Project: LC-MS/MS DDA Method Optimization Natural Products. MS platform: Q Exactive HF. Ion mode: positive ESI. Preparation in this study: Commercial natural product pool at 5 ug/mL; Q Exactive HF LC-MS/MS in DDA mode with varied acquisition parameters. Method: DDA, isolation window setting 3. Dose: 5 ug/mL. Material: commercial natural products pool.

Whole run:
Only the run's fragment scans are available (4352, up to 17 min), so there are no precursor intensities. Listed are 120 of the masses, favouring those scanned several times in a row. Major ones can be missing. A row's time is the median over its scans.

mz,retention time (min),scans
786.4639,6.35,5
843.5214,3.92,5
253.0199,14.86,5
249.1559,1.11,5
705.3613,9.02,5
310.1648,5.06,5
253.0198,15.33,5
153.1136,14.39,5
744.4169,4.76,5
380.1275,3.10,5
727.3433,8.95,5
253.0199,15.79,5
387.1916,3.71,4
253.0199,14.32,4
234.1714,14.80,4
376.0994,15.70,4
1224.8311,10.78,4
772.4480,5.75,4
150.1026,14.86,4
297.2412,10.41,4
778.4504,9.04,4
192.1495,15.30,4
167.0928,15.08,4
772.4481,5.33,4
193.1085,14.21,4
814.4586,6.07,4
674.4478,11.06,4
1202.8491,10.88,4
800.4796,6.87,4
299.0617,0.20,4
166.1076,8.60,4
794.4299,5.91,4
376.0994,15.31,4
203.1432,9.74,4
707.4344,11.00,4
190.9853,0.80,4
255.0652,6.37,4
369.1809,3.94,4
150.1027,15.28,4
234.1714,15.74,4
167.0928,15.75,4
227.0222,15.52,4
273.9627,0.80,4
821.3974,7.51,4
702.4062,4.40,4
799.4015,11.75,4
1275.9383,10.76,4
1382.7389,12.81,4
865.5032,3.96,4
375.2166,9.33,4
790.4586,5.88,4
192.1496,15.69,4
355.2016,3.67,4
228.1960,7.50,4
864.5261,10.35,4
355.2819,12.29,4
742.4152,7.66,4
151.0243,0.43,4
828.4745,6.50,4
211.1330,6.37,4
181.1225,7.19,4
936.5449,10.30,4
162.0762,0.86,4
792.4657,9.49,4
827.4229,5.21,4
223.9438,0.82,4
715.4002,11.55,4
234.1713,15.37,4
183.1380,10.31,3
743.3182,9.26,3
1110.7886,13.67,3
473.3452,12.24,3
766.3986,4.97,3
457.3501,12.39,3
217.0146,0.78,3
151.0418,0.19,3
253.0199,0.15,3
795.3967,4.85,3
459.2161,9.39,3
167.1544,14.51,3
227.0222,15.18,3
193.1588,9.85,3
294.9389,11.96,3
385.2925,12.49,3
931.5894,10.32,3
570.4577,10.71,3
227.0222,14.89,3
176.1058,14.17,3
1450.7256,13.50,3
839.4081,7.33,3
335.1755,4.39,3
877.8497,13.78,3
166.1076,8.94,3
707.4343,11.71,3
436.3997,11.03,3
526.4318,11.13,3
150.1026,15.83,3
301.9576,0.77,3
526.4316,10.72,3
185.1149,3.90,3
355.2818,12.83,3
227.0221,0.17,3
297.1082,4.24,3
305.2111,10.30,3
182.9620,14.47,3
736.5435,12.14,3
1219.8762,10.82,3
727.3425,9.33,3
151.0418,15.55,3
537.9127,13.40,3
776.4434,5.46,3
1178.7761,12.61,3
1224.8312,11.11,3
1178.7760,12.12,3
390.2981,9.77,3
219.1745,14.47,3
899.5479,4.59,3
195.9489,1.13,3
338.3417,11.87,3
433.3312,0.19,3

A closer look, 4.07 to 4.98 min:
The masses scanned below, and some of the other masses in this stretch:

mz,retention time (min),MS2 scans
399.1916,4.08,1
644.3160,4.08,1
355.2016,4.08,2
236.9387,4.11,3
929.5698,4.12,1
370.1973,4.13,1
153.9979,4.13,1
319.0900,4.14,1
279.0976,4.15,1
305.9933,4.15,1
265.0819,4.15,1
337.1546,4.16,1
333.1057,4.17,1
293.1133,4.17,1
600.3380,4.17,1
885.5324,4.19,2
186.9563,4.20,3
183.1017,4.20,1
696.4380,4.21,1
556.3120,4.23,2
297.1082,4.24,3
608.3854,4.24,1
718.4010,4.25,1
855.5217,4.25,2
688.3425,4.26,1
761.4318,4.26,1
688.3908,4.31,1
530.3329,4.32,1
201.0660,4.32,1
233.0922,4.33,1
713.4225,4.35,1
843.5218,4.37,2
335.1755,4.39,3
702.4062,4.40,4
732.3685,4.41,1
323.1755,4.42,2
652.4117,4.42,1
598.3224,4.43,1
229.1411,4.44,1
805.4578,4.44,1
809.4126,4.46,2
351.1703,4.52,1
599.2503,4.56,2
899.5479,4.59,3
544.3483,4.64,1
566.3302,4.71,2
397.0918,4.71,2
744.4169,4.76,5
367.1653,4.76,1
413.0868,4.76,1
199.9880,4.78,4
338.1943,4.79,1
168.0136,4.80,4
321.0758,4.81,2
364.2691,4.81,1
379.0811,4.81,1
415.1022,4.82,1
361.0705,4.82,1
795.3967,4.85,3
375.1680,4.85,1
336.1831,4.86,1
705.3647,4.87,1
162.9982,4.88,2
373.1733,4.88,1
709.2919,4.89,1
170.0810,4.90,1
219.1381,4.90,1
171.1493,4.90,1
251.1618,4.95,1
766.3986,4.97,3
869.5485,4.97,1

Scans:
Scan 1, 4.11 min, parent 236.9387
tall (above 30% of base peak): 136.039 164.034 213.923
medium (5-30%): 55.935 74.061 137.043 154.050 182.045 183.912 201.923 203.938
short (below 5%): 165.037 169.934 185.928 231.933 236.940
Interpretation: Reads as inorganic or metal-containing ion. This scan alone may not settle the call. Confidence 0.78.

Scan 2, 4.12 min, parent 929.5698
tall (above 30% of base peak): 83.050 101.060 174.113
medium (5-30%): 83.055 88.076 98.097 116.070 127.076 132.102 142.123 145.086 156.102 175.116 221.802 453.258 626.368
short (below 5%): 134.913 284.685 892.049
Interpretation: Small ions: 174.113 C8H16NO3+, 156.102 C8H14NO2+, 145.086 C7H13O3+, 142.123 C8H16NO+, 132.102 C6H14NO2+, 127.076 C7H11O2+, 116.070 C5H10NO2+, 101.060 C5H9O2+, 98.097 C6H12N+, 88.076 C4H10NO+.

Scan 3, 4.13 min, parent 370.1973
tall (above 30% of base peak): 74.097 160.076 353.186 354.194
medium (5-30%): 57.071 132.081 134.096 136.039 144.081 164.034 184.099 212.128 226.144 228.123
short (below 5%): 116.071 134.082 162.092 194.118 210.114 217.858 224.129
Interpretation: Small ions: 164.034 C8H6NO3+, 144.081 C10H10N+, 136.039 C7H6NO2+, 134.096 C9H12N+, 132.081 C9H10N+.

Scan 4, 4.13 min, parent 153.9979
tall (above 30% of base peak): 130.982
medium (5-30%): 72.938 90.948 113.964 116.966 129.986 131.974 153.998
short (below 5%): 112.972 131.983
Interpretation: Reads as inorganic or metal-containing ion. Confidence 0.80.

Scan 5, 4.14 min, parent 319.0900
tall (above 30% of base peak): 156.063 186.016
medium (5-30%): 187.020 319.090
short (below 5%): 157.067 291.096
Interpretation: [M+Na]+ of C13H16N2O6; best candidate, uncertain: COC(=O)C(NC(=O)c1cccc(NC=O)c1O)C(C)O. Confidence 0.59. Likely class: Benzene and substituted derivatives.
Candidates for C13H16N2O6 [M+Na]+, with the chance of each: COC(=O)C(NC(=O)c1cccc(NC=O)c1O)C(C)O 0.59; other 0.41
Peak assignments: 156.063 C5H11NNaO3+ loss of C8H5NO3; 186.016 C8H5NNaO3+ loss of C5H11NO3; 291.096 C12H16N2NaO5+ loss of CO; 319.090 C13H16N2NaO6+ precursor

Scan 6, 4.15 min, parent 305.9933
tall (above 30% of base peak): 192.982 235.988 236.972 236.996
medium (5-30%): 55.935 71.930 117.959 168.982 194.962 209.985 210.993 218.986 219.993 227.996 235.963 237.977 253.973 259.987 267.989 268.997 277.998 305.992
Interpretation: Reads as inorganic or metal-containing ion. Confidence 0.80.

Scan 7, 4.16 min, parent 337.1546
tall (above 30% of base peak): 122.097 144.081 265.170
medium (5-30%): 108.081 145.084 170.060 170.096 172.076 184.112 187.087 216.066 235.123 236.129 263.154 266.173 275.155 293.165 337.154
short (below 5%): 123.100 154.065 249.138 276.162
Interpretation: Likely formula C20H20N2O3 ([M+H]+, ion C20H21N2O3+). Confidence 0.73.
Peak assignments: 108.081 C7H10N+; 122.097 C8H12N+; 144.081 C10H10N+ loss of C10H11NO3; 170.060 C11H8NO+ loss of C9H13NO2; 170.096 C12H12N+ loss of C8H9NO3; 172.076 C11H10NO+ loss of C9H11NO2; 184.112 C13H14N+ loss of C7H7NO3; 187.087 C11H11N2O+ loss of C9H10O2; 216.066 C12H10NO3+ loss of C8H11N; 235.123 C16H15N2+ loss of C4H6O3; 249.138 C17H17N2+ loss of C3H4O3; 263.154 C18H19N2+ loss of C2H2O3; 265.170 C18H21N2+ loss of C2O3; 275.155 C19H19N2+ loss of CH2O3; 293.165 C19H21N2O+ loss of CO2; 337.154 C20H21N2O3+ precursor

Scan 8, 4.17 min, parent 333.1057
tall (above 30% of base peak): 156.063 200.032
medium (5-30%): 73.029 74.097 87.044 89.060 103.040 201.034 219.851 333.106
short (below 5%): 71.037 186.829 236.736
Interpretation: Likely formula C14H18N2O6 ([M+Na]+, ion C14H18N2NaO6+). Confidence 0.71.
Peak assignments: 73.029 C3H5O2+; 74.097 C4H12N+; 87.044 C4H7O2+; 89.060 C4H9O2+; 103.040 C4H7O3+; 156.063 C5H11NNaO3+ loss of C9H7NO3; 200.032 C9H7NNaO3+ loss of C5H11NO3; 333.106 C14H18N2NaO6+ precursor

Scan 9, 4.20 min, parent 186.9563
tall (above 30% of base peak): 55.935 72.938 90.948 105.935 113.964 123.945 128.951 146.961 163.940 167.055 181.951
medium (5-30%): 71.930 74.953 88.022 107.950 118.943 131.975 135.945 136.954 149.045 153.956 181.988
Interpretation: Reads as inorganic or metal-containing ion. Confidence 0.80.

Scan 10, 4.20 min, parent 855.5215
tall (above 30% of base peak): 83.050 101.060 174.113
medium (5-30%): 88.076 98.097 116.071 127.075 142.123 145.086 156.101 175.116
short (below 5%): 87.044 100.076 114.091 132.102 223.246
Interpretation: Tentatively C=COC1C(O)CC(=O)OC(C)CC=CC=CC(OC2CCC(N(C)C)C(C)O2)C(C)CC(CC=O)C1OC1OC(C)C(OC2CC(C)(O)C(O)C(C)O2)C(N(C)C)C1O or a related isomer (C44H74N2O14, [M+H]+). Confidence 0.53. Likely class: Organooxygen compounds.
Candidates for C44H74N2O14 [M+H]+, with the chance of each: C=COC1C(O)CC(=O)OC(C)CC=CC=CC(OC2CCC(N(C)C)C(C)O2)C(C)CC(CC=O)C1OC1OC(C)C(OC2CC(C)(O)C(O)C(C)O2)C(N(C)C)C1O 0.35; 17-Methylenespiramycin, C=C(C=O)C1CC(C)C(OC2CCC(N(C)C)C(C)O2)C=CC=CCC(C)OC(=O)CC(O)C(OC)C1OC1OC(C)C(OC2CC(C)(O)C(O)C(C)O2)C(N(C)C)C1O 0.29; CC(=O)OC1CC(=O)OC(C)CC=CC=CC(OC2CCC(N(C)C)C(C)O2)C(C)CC(CC=O)C(OC2OC(C)C(OC3CC(C)(O)C(O)C(C)O3)C(N(C)C)C2O)C1 0.03; other 0.33
Peak assignments: 83.050 C5H7O+; 88.076 C4H10NO+; 98.097 C6H12N+; 101.060 C5H9O2+; 114.091 C6H12NO+; 116.071 C5H10NO2+; 127.075 C7H11O2+; 132.102 C6H14NO2+; 142.123 C8H16NO+; 145.086 C7H13O3+; 156.101 C8H14NO2+; 174.113 C8H16NO3+

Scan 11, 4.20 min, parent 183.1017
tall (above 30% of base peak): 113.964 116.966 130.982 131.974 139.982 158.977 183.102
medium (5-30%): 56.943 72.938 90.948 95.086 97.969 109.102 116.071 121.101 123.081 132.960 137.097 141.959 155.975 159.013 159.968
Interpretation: Ion formula probably C10H15O3+. Some main peaks are unassigned, so the spectrum may be mixed.

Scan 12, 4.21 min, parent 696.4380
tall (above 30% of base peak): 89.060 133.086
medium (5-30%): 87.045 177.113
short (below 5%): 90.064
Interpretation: Likely HO-PEG15-OH, OCCOCCOCCOCCOCCOCCOCCOCCOCCOCCOCCOCCOCCOCCOCCO (C30H62O16, [M+NH4]+). Confidence 0.89. Likely class: Organooxygen compounds.
Candidates for C30H62O16 [M+NH4]+, with the chance of each: HO-PEG15-OH, OCCOCCOCCOCCOCCOCCOCCOCCOCCOCCOCCOCCOCCOCCOCCO 0.89; other 0.11
Peak assignments: 87.045 C4H7O2+; 89.060 C4H9O2+ (*CCOCCO); 133.086 C6H13O3+ (*CCOCCOCCO); 177.113 C8H17O4+ (*CCOCCOCCOCCO)

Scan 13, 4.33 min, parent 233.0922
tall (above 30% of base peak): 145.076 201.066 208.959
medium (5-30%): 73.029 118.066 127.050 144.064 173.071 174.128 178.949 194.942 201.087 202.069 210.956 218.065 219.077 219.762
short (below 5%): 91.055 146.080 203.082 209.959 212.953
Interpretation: Ion formula probably C12H13N2O3+. Another ion of the same compound would help confirm this. Confidence 0.66.
Peak assignments: 73.029 C3H5O2+ loss of C9H8N2O; 118.066 C8H8N+ loss of C4H5NO3; 127.050 C5H7N2O2+ loss of C7H6O; 145.076 C9H9N2+ loss of C3H4O3; 173.071 C10H9N2O+ loss of C2H4O2; 201.066 C11H9N2O2+ loss of CH4O; 219.077 C11H11N2O3+ loss of CH2

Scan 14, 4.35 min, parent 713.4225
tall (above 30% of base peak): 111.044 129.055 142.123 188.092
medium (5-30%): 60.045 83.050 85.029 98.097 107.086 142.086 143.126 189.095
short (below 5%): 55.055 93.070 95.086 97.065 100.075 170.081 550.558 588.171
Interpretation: Likely formula C36H60N2O12 ([M+H]+, ion C36H61N2O12+). Confidence 0.76.
Candidates for C36H60N2O12 [M+H]+, with the chance of each: COC1C(O)CC(=O)OC(C)CC=CC=CC(OC2CCC(N(C)C)C(C)O2)C(C)CC(CC=O)C1OC1OC(C)C(O)C(NC(C)=O)C1O (in silico) 0.20; other 0.80
Peak assignments: 60.045 C2H6NO+; 83.050 C5H7O+; 85.029 C4H5O2+; 97.065 C6H9O+; 98.097 C6H12N+; 107.086 C8H11+; 111.044 C6H7O2+; 129.055 C6H9O3+; 142.086 C7H12NO2+; 142.123 C8H16NO+; 170.081 C8H12NO3+; 188.092 C8H14NO4+

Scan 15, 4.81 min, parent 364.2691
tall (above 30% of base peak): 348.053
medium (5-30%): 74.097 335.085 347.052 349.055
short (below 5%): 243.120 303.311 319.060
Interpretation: Ion formula C18H38NO6+; adduct and structure open. This scan alone may not settle the call.

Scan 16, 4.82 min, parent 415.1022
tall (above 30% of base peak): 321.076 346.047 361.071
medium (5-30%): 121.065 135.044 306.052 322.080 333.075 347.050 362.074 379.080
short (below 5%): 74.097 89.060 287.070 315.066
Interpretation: Likely Adriamycinone, COc1cccc2c1C(=O)c1c(O)c3c(c(O)c1C2=O)CC(O)(C(=O)CO)CC3O (C21H18O9, [M+H]+). Confidence 0.77. Likely class: Naphthacenes.
Candidates for C21H18O9 [M+H]+, with the chance of each: Adriamycinone, COc1cccc2c1C(=O)c1c(O)c3c(c(O)c1C2=O)CC(O)(C(=O)CO)CC3O 0.77; other 0.23
Peak assignments: 121.065 C8H9O+; 135.044 C8H7O2+ methylenedioxybenzyl or methoxybenzoyl; 321.076 C19H13O5+ loss of C2H6O4; 361.071 C21H13O6+ loss of 3 H2O

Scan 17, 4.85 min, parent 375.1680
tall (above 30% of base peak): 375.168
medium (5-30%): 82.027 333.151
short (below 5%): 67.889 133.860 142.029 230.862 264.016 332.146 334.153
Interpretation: Ion formula C21H24N2NaO3+; adduct and structure open. Another ion of the same compound would help confirm this.

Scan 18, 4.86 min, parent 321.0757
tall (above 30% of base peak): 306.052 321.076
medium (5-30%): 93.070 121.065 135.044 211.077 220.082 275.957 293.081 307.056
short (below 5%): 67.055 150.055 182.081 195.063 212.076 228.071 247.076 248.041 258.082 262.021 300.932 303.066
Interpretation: Ion formula C19H13O5+; adduct and structure open. Possibly formed in the source.

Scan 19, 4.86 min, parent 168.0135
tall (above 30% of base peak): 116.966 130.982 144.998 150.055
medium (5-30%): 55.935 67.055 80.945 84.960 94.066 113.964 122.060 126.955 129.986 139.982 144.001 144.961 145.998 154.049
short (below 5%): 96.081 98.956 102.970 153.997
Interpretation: Reads as inorganic or metal-containing ion. This scan alone may not settle the call. Confidence 0.78.

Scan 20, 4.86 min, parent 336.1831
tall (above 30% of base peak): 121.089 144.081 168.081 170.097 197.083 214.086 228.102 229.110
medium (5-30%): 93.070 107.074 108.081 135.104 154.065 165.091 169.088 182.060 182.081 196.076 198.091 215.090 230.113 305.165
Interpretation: Small ions: 170.097 C12H12N+, 144.081 C10H10N+, 108.081 C7H10N+, 93.070 C7H9+.

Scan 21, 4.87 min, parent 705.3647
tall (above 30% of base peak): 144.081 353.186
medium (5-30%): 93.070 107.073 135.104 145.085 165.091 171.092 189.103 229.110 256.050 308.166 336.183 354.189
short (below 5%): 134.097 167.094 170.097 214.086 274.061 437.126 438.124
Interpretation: Ion formula probably C42H49N4O6+. Confidence 0.70.
Peak assignments: 93.070 C7H9+; 134.097 C9H12N+; 135.104 C9H13N+•; 144.081 C10H10N+; 165.091 C10H13O2+; 171.092 C11H11N2+; 189.103 C11H13N2O+; 214.086 C13H12NO2+; 229.110 C12H13N4O+; 308.166 C20H22NO2+; 336.183 C21H24N2O2+•; 353.186 C21H25N2O3+

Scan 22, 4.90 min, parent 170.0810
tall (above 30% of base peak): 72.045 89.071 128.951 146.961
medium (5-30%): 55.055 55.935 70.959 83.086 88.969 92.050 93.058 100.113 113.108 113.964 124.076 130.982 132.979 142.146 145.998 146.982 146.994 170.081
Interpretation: Ion formula C8H12NO3+; adduct and structure open. This scan alone may not settle the call. Some main peaks are unassigned, so the spectrum may be mixed.

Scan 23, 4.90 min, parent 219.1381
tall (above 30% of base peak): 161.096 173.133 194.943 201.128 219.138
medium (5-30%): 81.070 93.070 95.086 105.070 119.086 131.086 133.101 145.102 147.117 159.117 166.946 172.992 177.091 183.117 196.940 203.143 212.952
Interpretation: Ion formula C14H19O2+; adduct and structure open. Confidence 1.00.
Peak assignments: 81.070 C6H9+ loss of C8H10O2; 93.070 C7H9+ loss of C7H10O2; 95.086 C7H11+ loss of C7H8O2; 105.070 C8H9+ loss of C6H10O2; 119.086 C9H11+ loss of C5H8O2; 131.086 C10H11+ loss of C4H8O2; 133.101 C10H13+ loss of C4H6O2; 145.102 C11H13+ loss of C3H6O2; 147.117 C11H15+ loss of C3H4O2; 159.117 C12H15+ loss of C2H4O2; 161.096 C11H13O+ loss of C3H6O; 173.133 C13H17+ loss of CH2O2; 177.091 C11H13O2+ loss of C3H6; 183.117 C14H15+ loss of 2 H2O; 201.128 C14H17O+ loss of H2O; 219.138 C14H19O2+ precursor

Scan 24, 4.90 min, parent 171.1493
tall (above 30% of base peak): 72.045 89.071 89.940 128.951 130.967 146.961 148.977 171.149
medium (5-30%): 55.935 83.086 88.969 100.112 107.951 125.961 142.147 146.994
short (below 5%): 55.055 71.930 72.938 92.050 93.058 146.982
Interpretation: Ion formula probably C9H19N2O+. Some main peaks are unassigned, so the spectrum may be mixed.

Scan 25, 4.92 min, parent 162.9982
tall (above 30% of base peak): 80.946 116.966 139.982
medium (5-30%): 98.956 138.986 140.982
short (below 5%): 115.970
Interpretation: Reads as inorganic or metal-containing ion. Confidence 0.80.

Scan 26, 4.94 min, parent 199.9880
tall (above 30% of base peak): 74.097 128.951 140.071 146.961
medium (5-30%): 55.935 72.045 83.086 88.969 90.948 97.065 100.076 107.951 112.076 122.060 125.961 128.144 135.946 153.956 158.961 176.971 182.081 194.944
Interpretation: Reads as inorganic or metal-containing ion. Confidence 0.80.

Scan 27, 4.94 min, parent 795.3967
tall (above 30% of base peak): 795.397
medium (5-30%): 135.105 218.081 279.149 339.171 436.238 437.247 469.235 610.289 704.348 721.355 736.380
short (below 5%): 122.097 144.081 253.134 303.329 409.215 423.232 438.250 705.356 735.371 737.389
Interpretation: Ion formula probably C45H55N4O9+. Confidence 0.58.
Peak assignments: 122.097 C8H12N+; 135.105 C9H13N+•; 144.081 C10H10N+; 218.081 C12H12NO3+; 253.134 C16H17N2O+; 339.171 C20H23N2O3+; 409.215 C27H27N3O+•; 423.232 C30H31O2+; 436.238 C29H30N3O+; 437.247 C29H31N3O+•; 469.235 C26H33N2O6+; 610.289 C33H42N2O9+•; 704.348 C43H48N2O7+•; 705.356 C43H49N2O7+ loss of C2H6N2O2; 795.397 C45H55N4O9+ precursor

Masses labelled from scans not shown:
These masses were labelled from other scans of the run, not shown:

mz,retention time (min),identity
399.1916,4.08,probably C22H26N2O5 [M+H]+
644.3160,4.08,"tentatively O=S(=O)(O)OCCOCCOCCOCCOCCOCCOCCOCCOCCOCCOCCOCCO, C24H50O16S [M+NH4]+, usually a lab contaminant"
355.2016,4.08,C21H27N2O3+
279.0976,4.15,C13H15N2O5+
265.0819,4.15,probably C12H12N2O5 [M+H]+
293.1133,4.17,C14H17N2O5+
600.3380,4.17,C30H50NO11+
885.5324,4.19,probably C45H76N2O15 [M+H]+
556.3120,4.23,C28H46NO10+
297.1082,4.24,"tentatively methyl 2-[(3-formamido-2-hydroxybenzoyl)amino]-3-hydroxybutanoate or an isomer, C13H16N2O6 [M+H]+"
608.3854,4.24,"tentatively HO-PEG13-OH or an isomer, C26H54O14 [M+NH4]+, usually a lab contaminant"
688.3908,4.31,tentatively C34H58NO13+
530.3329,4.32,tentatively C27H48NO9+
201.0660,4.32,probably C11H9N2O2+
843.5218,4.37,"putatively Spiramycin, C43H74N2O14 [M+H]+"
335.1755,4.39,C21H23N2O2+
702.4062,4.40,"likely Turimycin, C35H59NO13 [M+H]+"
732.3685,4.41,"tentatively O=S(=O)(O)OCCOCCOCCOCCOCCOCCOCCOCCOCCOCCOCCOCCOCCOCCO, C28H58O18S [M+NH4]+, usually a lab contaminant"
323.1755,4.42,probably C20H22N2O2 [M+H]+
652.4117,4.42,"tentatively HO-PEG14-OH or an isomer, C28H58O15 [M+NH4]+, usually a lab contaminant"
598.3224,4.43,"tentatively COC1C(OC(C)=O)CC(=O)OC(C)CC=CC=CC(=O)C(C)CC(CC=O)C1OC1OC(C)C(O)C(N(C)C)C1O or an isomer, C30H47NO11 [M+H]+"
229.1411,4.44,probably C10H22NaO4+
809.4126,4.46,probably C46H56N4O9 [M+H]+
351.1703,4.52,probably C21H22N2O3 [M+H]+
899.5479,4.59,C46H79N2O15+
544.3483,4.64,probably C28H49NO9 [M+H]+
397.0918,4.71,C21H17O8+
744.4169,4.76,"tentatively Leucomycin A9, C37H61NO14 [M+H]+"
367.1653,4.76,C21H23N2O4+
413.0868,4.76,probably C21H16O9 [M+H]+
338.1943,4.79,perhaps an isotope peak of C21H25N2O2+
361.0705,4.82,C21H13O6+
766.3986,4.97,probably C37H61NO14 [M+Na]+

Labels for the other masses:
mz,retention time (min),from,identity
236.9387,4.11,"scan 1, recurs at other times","probably an inorganic or metal-containing ion (perhaps background, or a peak's tail)"
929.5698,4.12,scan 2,unknown
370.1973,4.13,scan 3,unknown
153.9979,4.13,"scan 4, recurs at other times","probably an inorganic or metal-containing ion (perhaps background, or a peak's tail)"
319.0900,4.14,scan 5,"tentatively COC(=O)C(NC(=O)c1cccc(NC=O)c1O)C(C)O, C13H16N2O6 [M+Na]+"
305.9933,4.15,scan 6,probably an inorganic or metal-containing ion
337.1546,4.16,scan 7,probably C20H20N2O3 [M+H]+
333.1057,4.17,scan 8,probably C14H18N2O6 [M+Na]+
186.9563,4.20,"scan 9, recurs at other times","probably an inorganic or metal-containing ion (perhaps background, or a peak's tail)"
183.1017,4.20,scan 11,tentatively C10H15O3+ (the spectrum may be mixed)
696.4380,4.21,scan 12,"likely HO-PEG15-OH, C30H62O16 [M+NH4]+, usually a lab contaminant"
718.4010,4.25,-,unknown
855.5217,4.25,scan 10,"tentatively C=COC1C(O)CC(=O)OC(C)CC=CC=CC(OC2CCC(N(C)C)C(C)O2)C(C)CC(CC=O)C1OC1OC(C)C(OC2CC(C)(O)C(O)C(C)O2)C(N(C)C)C1O or an isomer, C44H74N2O14 [M+H]+"
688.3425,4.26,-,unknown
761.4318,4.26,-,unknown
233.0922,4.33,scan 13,tentatively C12H13N2O3+
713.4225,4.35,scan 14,probably C36H60N2O12 [M+H]+
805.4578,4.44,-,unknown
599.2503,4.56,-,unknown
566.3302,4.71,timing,probably [M+Na]+ of the molecule that gives 544.3483 (C28H49NO9)
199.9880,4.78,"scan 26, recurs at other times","probably an inorganic or metal-containing ion (perhaps background, or a peak's tail)"
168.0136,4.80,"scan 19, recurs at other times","probably an inorganic or metal-containing ion (perhaps background, or a peak's tail)"
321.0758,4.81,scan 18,probably C19H13O5+
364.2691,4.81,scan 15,probably C18H38NO6+
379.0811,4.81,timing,probably [M+H-2H2O]+ of the molecule that gives 415.1022 (likely Adriamycinone)
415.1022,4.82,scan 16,"likely Adriamycinone, C21H18O9 [M+H]+"
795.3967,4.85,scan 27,tentatively C45H55N4O9+
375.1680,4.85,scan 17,probably C21H24N2NaO3+
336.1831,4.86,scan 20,unknown
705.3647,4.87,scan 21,tentatively C42H49N4O6+
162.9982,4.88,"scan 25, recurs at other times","probably an inorganic or metal-containing ion (perhaps background, or a peak's tail)"
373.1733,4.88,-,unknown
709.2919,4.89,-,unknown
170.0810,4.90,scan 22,probably C8H12NO3+ (the spectrum may be mixed)
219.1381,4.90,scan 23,C14H19O2+
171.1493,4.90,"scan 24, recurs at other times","tentatively C9H19N2O+ (the spectrum may be mixed) (perhaps background, or a peak's tail)"
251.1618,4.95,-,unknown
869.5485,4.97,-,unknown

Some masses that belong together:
- At 4.64 min, 2 masses probably come from one molecule, C28H49NO9: 544.3483 [M+H]+ and 566.3302 [M+Na]+.
- At 4.82 min, 2 masses probably come from one molecule, likely Adriamycinone (C21H18O9): 415.1022 [M+H]+ and 379.0811 [M+H-2H2O]+.